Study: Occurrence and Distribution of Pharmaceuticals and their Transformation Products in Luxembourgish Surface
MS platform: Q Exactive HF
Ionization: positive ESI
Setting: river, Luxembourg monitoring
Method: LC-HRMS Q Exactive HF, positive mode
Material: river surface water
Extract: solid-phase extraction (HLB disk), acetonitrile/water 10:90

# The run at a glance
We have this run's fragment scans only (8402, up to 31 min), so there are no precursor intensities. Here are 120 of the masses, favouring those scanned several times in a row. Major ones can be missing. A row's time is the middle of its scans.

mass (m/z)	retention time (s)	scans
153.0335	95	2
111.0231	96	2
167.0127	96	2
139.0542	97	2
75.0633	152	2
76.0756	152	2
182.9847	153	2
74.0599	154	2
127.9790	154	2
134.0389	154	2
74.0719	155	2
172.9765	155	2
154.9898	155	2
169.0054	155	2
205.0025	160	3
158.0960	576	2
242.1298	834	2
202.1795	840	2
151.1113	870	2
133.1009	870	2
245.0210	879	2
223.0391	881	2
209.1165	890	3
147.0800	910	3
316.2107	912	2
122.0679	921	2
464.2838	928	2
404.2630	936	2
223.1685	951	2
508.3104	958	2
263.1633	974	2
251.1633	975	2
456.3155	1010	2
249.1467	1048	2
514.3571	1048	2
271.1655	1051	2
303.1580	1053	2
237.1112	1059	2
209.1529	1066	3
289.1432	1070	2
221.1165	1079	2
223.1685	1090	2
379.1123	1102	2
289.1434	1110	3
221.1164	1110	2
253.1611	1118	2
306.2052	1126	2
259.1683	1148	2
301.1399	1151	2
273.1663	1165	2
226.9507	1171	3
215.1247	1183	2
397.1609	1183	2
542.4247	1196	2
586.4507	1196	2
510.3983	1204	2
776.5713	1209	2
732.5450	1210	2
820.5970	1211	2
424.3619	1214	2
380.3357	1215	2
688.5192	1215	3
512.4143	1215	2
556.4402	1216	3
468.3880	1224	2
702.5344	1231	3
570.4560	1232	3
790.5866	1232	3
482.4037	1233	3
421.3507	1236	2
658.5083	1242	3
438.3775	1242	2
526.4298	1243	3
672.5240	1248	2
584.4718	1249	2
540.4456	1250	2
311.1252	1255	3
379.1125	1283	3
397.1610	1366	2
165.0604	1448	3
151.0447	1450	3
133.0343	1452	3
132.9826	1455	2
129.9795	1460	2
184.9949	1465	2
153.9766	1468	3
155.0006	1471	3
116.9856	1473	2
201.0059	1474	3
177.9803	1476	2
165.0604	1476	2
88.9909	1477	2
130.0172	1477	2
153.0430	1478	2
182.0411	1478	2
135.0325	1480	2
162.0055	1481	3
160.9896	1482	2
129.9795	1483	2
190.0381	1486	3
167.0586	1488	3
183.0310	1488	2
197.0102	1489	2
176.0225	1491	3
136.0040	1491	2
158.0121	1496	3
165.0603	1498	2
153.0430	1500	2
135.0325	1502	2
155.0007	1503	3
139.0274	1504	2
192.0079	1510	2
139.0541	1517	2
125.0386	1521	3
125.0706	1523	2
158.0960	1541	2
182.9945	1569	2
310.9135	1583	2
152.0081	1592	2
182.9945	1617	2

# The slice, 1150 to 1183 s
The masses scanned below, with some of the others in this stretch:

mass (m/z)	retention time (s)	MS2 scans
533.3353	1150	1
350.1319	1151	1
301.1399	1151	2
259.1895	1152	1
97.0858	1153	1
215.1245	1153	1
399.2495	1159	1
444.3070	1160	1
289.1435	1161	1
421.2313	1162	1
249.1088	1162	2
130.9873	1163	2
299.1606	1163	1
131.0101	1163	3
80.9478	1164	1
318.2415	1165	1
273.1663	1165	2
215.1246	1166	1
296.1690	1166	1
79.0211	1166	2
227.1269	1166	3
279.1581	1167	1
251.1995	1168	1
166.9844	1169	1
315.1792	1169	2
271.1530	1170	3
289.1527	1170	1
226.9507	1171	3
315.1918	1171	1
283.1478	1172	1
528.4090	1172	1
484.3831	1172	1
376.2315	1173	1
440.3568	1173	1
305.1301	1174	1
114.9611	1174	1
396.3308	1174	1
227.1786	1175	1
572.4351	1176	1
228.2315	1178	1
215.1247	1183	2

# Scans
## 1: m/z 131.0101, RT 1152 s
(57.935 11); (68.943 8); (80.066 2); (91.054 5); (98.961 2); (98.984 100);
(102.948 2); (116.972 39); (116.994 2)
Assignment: Likely inorganic or metal-containing ion. Confidence 0.80.

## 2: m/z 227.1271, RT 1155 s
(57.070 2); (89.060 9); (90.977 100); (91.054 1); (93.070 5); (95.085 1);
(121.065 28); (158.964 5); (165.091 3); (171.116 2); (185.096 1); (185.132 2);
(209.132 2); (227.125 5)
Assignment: Ion formula C12H19O4+; adduct and structure open. Much of the strong signal is not assigned to this ion.

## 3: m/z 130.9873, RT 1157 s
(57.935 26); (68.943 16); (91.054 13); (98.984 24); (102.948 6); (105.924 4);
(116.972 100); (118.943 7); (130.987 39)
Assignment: Likely inorganic or metal-containing ion. Confidence 0.80.

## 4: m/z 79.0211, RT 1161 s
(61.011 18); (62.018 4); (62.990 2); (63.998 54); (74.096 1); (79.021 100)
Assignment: Fragment formulas: 62.990 CH3OS+, 61.011 C2H5S+. Dimethyl sulfoxide, C[S+](C)[O-]; C2H6OS, [M+H]+. No standard was run. Confidence 0.90.
Possible structures for C2H6OS [M+H]+ (probability):
- Dimethyl sulfoxide, C[S+](C)[O-], p=90%
- something else, p=10%

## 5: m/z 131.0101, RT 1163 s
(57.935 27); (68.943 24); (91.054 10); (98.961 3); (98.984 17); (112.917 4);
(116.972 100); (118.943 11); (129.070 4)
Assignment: Likely inorganic or metal-containing ion. Confidence 0.80.

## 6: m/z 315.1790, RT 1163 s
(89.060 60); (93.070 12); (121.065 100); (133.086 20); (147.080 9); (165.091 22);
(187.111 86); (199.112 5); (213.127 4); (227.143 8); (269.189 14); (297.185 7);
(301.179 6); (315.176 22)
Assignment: Fragments: 187.111 C13H15O+, 165.091 C10H13O2+, 133.086 C6H13O3+, 121.065 C8H9O+, 93.070 C7H9+, 89.060 C4H9O2+. Tentatively 2-[2-[2-[2-(2-phenoxyethoxy)ethoxy]ethoxy]ethoxy]ethanol, OCCOCCOCCOCCOCCOc1ccccc1 or a related isomer (C16H26O6, [M+H]+). Confidence 0.52. Class: Phenol ethers.
Possible structures for C16H26O6 [M+H]+ (probability):
- 2-[2-[2-[2-(2-phenoxyethoxy)ethoxy]ethoxy]ethoxy]ethanol, OCCOCCOCCOCCOCCOc1ccccc1, p=40%
- something else, p=60%

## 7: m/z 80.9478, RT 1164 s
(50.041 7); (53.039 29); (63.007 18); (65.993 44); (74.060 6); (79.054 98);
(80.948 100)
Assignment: Not annotated.

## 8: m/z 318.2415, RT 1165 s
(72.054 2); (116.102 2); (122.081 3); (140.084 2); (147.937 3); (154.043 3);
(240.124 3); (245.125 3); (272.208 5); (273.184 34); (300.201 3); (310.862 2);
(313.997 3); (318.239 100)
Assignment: Losses from the precursor: C2H7N to 273.184.

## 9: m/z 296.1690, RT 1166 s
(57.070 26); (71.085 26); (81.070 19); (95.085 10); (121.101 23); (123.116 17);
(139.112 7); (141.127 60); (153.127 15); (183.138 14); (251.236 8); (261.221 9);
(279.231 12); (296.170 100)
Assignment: Candidate ion formulas, none certain: C12H26NO7+ 0.29. Low-mass fragments fit 141.127 C9H17O+, 121.101 C9H13+, 81.070 C6H9+, 71.085 C5H11+, 57.070 C4H9+.

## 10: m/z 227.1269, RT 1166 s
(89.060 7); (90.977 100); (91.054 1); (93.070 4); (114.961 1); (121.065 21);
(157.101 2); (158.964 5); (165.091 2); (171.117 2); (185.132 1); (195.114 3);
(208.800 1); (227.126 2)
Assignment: Fragments: 121.065 C8H9O+, 89.060 C4H9O2+. Ion formula C12H19O4+; adduct and structure open. Much of the strong signal is not assigned to this ion.

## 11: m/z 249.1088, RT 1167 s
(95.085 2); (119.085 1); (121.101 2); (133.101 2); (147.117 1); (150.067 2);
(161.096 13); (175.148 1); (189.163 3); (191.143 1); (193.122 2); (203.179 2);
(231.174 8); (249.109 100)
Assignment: [M+Na]+ of C12H18O4; best candidate, uncertain: 2-[2-(2-phenoxyethoxy)ethoxy]ethanol, OCCOCCOCCOc1ccccc1. This ion alone may not settle the call. Confidence 0.59.

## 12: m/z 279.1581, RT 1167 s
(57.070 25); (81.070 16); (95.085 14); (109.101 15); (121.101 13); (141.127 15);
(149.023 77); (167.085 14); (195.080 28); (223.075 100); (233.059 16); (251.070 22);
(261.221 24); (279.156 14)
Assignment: Ion formula C16H23O4+; adduct and structure open. Confidence 0.99. Class: Benzene and substituted derivatives.
Possible structures for C16H22O4 [M+H]+ (probability):
- Diisobutyl phthalate, CC(C)COC(=O)c1ccccc1C(=O)OCC(C)C, p=7%
- Octyl hydrogen phthalate, CCCCCCCCOC(=O)c1ccccc1C(=O)O, p=5%
- 2-Methyl butyl propyl phthalate, CCCOC(=O)c1ccccc1C(=O)OCC(C)CC, p=5%
- MEHP, CCCCC(CC)COC(=O)c1ccccc1C(=O)O, p=4%
- something else, p=79%

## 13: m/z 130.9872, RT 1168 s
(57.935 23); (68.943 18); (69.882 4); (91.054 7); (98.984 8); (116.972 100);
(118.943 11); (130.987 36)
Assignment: Likely inorganic or metal-containing ion. Confidence 0.80.

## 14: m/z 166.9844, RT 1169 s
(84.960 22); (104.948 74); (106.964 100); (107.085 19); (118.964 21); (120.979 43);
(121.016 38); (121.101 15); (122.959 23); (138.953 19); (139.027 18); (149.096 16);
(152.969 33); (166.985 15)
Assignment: Likely inorganic or metal-containing ion. Confidence 0.80.

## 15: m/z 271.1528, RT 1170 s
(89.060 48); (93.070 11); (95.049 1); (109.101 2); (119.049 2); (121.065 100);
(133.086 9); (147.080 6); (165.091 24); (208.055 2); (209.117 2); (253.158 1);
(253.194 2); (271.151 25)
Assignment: Fragment formulas: 121.065 C8H9O+, 89.060 C4H9O2+. [M+H]+ of C14H22O5, probably 2-[2-[2-(2-phenoxyethoxy)ethoxy]ethoxy]ethanol, OCCOCCOCCOCCOc1ccccc1. Confidence 0.77. Class: Phenol ethers.
Possible structures for C14H22O5 [M+H]+ (probability):
- 2-[2-[2-(2-phenoxyethoxy)ethoxy]ethoxy]ethanol, OCCOCCOCCOCCOc1ccccc1, p=77%
- something else, p=23%

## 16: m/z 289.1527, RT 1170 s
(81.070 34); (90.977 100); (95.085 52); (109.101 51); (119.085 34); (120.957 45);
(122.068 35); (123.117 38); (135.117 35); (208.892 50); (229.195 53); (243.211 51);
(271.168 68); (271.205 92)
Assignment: Low-mass fragments fit 135.117 C10H15+, 123.117 C9H15+, 109.101 C8H13+, 95.085 C7H11+, 81.070 C6H9+.

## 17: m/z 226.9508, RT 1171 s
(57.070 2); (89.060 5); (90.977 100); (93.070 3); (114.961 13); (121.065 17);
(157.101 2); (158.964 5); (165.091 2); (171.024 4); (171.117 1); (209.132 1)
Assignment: Likely salt cluster ion. Confidence 0.97.

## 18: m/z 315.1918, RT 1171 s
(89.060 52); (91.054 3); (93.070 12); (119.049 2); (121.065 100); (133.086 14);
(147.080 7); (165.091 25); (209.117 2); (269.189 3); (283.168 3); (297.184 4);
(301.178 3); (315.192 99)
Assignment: Low-mass fragments fit 133.086 C6H13O3+, 121.065 C8H9O+, 93.070 C7H9+, 89.060 C4H9O2+.

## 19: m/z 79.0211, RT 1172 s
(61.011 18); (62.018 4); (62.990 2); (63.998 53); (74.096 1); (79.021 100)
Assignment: Dimethyl sulfoxide, C[S+](C)[O-]; C2H6OS, [M+H]+. No standard was run. Confidence 0.90.
Possible structures for C2H6OS [M+H]+ (probability):
- Dimethyl sulfoxide, C[S+](C)[O-], p=90%
- something else, p=10%

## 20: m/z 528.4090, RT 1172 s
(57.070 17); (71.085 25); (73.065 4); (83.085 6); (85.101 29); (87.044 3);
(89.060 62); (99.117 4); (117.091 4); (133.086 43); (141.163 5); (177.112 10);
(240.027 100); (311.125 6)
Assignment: Fragments: 133.086 C6H13O3+, 89.060 C4H9O2+, 85.101 C6H13+, 71.085 C5H11+. Ion formula C26H58NO9+; adduct and structure open. Confidence 0.98. Class: Organooxygen compounds.

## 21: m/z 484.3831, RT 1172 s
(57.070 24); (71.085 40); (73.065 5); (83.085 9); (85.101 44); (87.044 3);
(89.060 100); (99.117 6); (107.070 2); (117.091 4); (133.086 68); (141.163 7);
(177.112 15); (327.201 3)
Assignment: Tentatively CCCCCCCCCCOCCOCCOCCOCCOCCOCCOCCO or a related isomer (C24H50O8, [M+NH4]+). Confidence 0.67. Class: Organooxygen compounds.

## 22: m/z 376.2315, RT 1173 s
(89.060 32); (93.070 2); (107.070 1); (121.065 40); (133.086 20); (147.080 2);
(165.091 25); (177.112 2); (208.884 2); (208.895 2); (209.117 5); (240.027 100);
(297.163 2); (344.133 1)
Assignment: Ion formula C18H34NO7+; adduct and structure open. Confidence 0.97. Class: Phenol ethers.

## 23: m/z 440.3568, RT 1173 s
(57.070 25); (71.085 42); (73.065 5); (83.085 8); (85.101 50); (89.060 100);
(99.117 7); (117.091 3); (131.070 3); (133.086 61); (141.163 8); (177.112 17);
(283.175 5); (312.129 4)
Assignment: Fragments: 133.086 C6H13O3+, 89.060 C4H9O2+, 85.101 C6H13+, 71.085 C5H11+. Tentatively CCCCCCCCCCOCCOCCOCCOCCOCCOCCO or a related isomer (C22H46O7, [M+NH4]+). Confidence 0.63. Class: Organooxygen compounds.

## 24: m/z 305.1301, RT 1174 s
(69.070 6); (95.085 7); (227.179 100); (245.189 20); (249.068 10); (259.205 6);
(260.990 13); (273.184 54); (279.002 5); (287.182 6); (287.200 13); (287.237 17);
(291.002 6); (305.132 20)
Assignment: Ion formula C12H27NaO3PS+; adduct and structure open. This ion alone may not settle the call.

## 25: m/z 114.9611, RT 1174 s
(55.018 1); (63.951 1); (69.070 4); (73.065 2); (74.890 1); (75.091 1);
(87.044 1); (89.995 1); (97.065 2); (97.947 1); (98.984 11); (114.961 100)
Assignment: Unassigned.

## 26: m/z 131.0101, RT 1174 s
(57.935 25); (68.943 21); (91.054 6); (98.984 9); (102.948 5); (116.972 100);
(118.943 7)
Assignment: Likely inorganic or metal-containing ion. Confidence 0.80.

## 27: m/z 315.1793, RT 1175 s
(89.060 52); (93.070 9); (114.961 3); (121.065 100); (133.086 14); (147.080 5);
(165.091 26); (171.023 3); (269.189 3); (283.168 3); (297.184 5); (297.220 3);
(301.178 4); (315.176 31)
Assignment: Tentatively 2-[2-[2-[2-(2-phenoxyethoxy)ethoxy]ethoxy]ethoxy]ethanol, OCCOCCOCCOCCOCCOc1ccccc1 or a related isomer (C16H26O6, [M+H]+). Confidence 0.53. Class: Phenol ethers.
Possible structures for C16H26O6 [M+H]+ (probability):
- 2-[2-[2-[2-(2-phenoxyethoxy)ethoxy]ethoxy]ethoxy]ethanol, OCCOCCOCCOCCOCCOc1ccccc1, p=41%
- something else, p=59%

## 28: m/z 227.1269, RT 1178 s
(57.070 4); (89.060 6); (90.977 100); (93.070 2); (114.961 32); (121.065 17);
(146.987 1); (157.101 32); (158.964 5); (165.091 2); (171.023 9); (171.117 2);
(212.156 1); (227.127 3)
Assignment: Ion formula probably C12H19O4+. This scan alone may not settle the call.

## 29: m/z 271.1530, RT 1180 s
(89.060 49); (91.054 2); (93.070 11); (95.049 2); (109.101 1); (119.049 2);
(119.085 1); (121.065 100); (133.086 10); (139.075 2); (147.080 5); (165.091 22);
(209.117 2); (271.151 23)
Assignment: [M+H]+ of C14H22O5, probably 2-[2-[2-(2-phenoxyethoxy)ethoxy]ethoxy]ethanol, OCCOCCOCCOCCOc1ccccc1. Confidence 0.77. Class: Phenol ethers.
Possible structures for C14H22O5 [M+H]+ (probability):
- 2-[2-[2-(2-phenoxyethoxy)ethoxy]ethoxy]ethanol, OCCOCCOCCOCCOc1ccccc1, p=77%
- something else, p=23%

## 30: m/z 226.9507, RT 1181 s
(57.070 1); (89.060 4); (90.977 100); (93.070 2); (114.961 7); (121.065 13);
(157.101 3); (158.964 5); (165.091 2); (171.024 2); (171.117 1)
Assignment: Likely salt cluster ion. Confidence 0.97.

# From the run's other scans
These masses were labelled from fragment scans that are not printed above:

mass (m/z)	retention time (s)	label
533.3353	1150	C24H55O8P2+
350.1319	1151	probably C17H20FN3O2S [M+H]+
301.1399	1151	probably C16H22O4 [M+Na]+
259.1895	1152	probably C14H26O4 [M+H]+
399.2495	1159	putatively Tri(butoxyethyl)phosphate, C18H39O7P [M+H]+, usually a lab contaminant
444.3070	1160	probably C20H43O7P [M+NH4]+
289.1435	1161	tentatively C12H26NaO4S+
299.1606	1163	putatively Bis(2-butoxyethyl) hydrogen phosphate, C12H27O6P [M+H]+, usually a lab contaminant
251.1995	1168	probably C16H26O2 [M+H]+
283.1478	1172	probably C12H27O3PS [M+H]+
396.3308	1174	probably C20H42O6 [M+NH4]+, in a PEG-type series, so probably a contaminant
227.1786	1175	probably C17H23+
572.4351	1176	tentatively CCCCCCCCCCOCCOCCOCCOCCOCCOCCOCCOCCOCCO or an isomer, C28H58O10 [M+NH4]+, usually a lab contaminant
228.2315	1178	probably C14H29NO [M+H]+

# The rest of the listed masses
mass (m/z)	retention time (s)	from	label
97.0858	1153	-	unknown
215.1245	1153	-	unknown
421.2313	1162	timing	probably [M+Na]+ of the molecule that gives 399.2495 (putatively Tri(butoxyethyl)phosphate), usually a lab contaminant
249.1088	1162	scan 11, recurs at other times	tentatively 2-[2-(2-phenoxyethoxy)ethoxy]ethanol, C12H18O4 [M+Na]+, usually a lab contaminant (perhaps background, or a peak's tail)
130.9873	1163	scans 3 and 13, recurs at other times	probably an inorganic or metal-containing ion (perhaps background, or a peak's tail)
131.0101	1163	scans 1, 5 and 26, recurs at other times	probably an inorganic or metal-containing ion (perhaps background, or a peak's tail)
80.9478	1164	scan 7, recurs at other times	unknown (perhaps background, or a peak's tail)
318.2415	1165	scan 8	unknown
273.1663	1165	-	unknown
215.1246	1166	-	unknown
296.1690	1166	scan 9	unknown
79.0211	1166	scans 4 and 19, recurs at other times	Dimethyl sulfoxide, C2H6OS [M+H]+, usually a lab contaminant (perhaps background, or a peak's tail)
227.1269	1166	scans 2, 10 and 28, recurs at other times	probably C12H19O4+ (the spectrum may be mixed) (perhaps background, or a peak's tail)
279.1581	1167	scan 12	C16H23O4+
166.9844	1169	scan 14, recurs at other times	probably an inorganic or metal-containing ion (perhaps background, or a peak's tail)
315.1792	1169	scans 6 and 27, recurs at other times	tentatively 2-[2-[2-[2-(2-phenoxyethoxy)ethoxy]ethoxy]ethoxy]ethanol or an isomer, C16H26O6 [M+H]+, usually a lab contaminant (perhaps background, or a peak's tail)
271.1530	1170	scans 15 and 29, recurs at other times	likely 2-[2-[2-(2-phenoxyethoxy)ethoxy]ethoxy]ethanol, C14H22O5 [M+H]+, usually a lab contaminant (perhaps background, or a peak's tail)
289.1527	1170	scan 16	unknown
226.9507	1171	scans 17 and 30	probably a salt cluster ion
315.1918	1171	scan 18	unknown
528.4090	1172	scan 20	C26H58NO9+, in a PEG-type series, so probably a contaminant
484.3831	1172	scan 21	tentatively CCCCCCCCCCOCCOCCOCCOCCOCCOCCOCCO or an isomer, C24H50O8 [M+NH4]+, usually a lab contaminant
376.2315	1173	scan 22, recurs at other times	C18H34NO7+ (perhaps background, or a peak's tail)
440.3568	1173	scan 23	tentatively CCCCCCCCCCOCCOCCOCCOCCOCCOCCO or an isomer, C22H46O7 [M+NH4]+, usually a lab contaminant
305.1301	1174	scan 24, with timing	probably [M+Na]+ of the molecule that gives 283.1478 (C12H27O3PS)
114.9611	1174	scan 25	unknown
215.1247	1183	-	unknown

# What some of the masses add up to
- At 1159 s, 2 masses probably come from one molecule, putatively Tri(butoxyethyl)phosphate (C18H39O7P), usually a lab contaminant: 399.2495 [M+H]+ and 421.2313 [M+Na]+.
- At 1172 s, 2 masses probably come from one molecule, C12H27O3PS: 283.1478 [M+H]+ and 305.1301 [M+Na]+.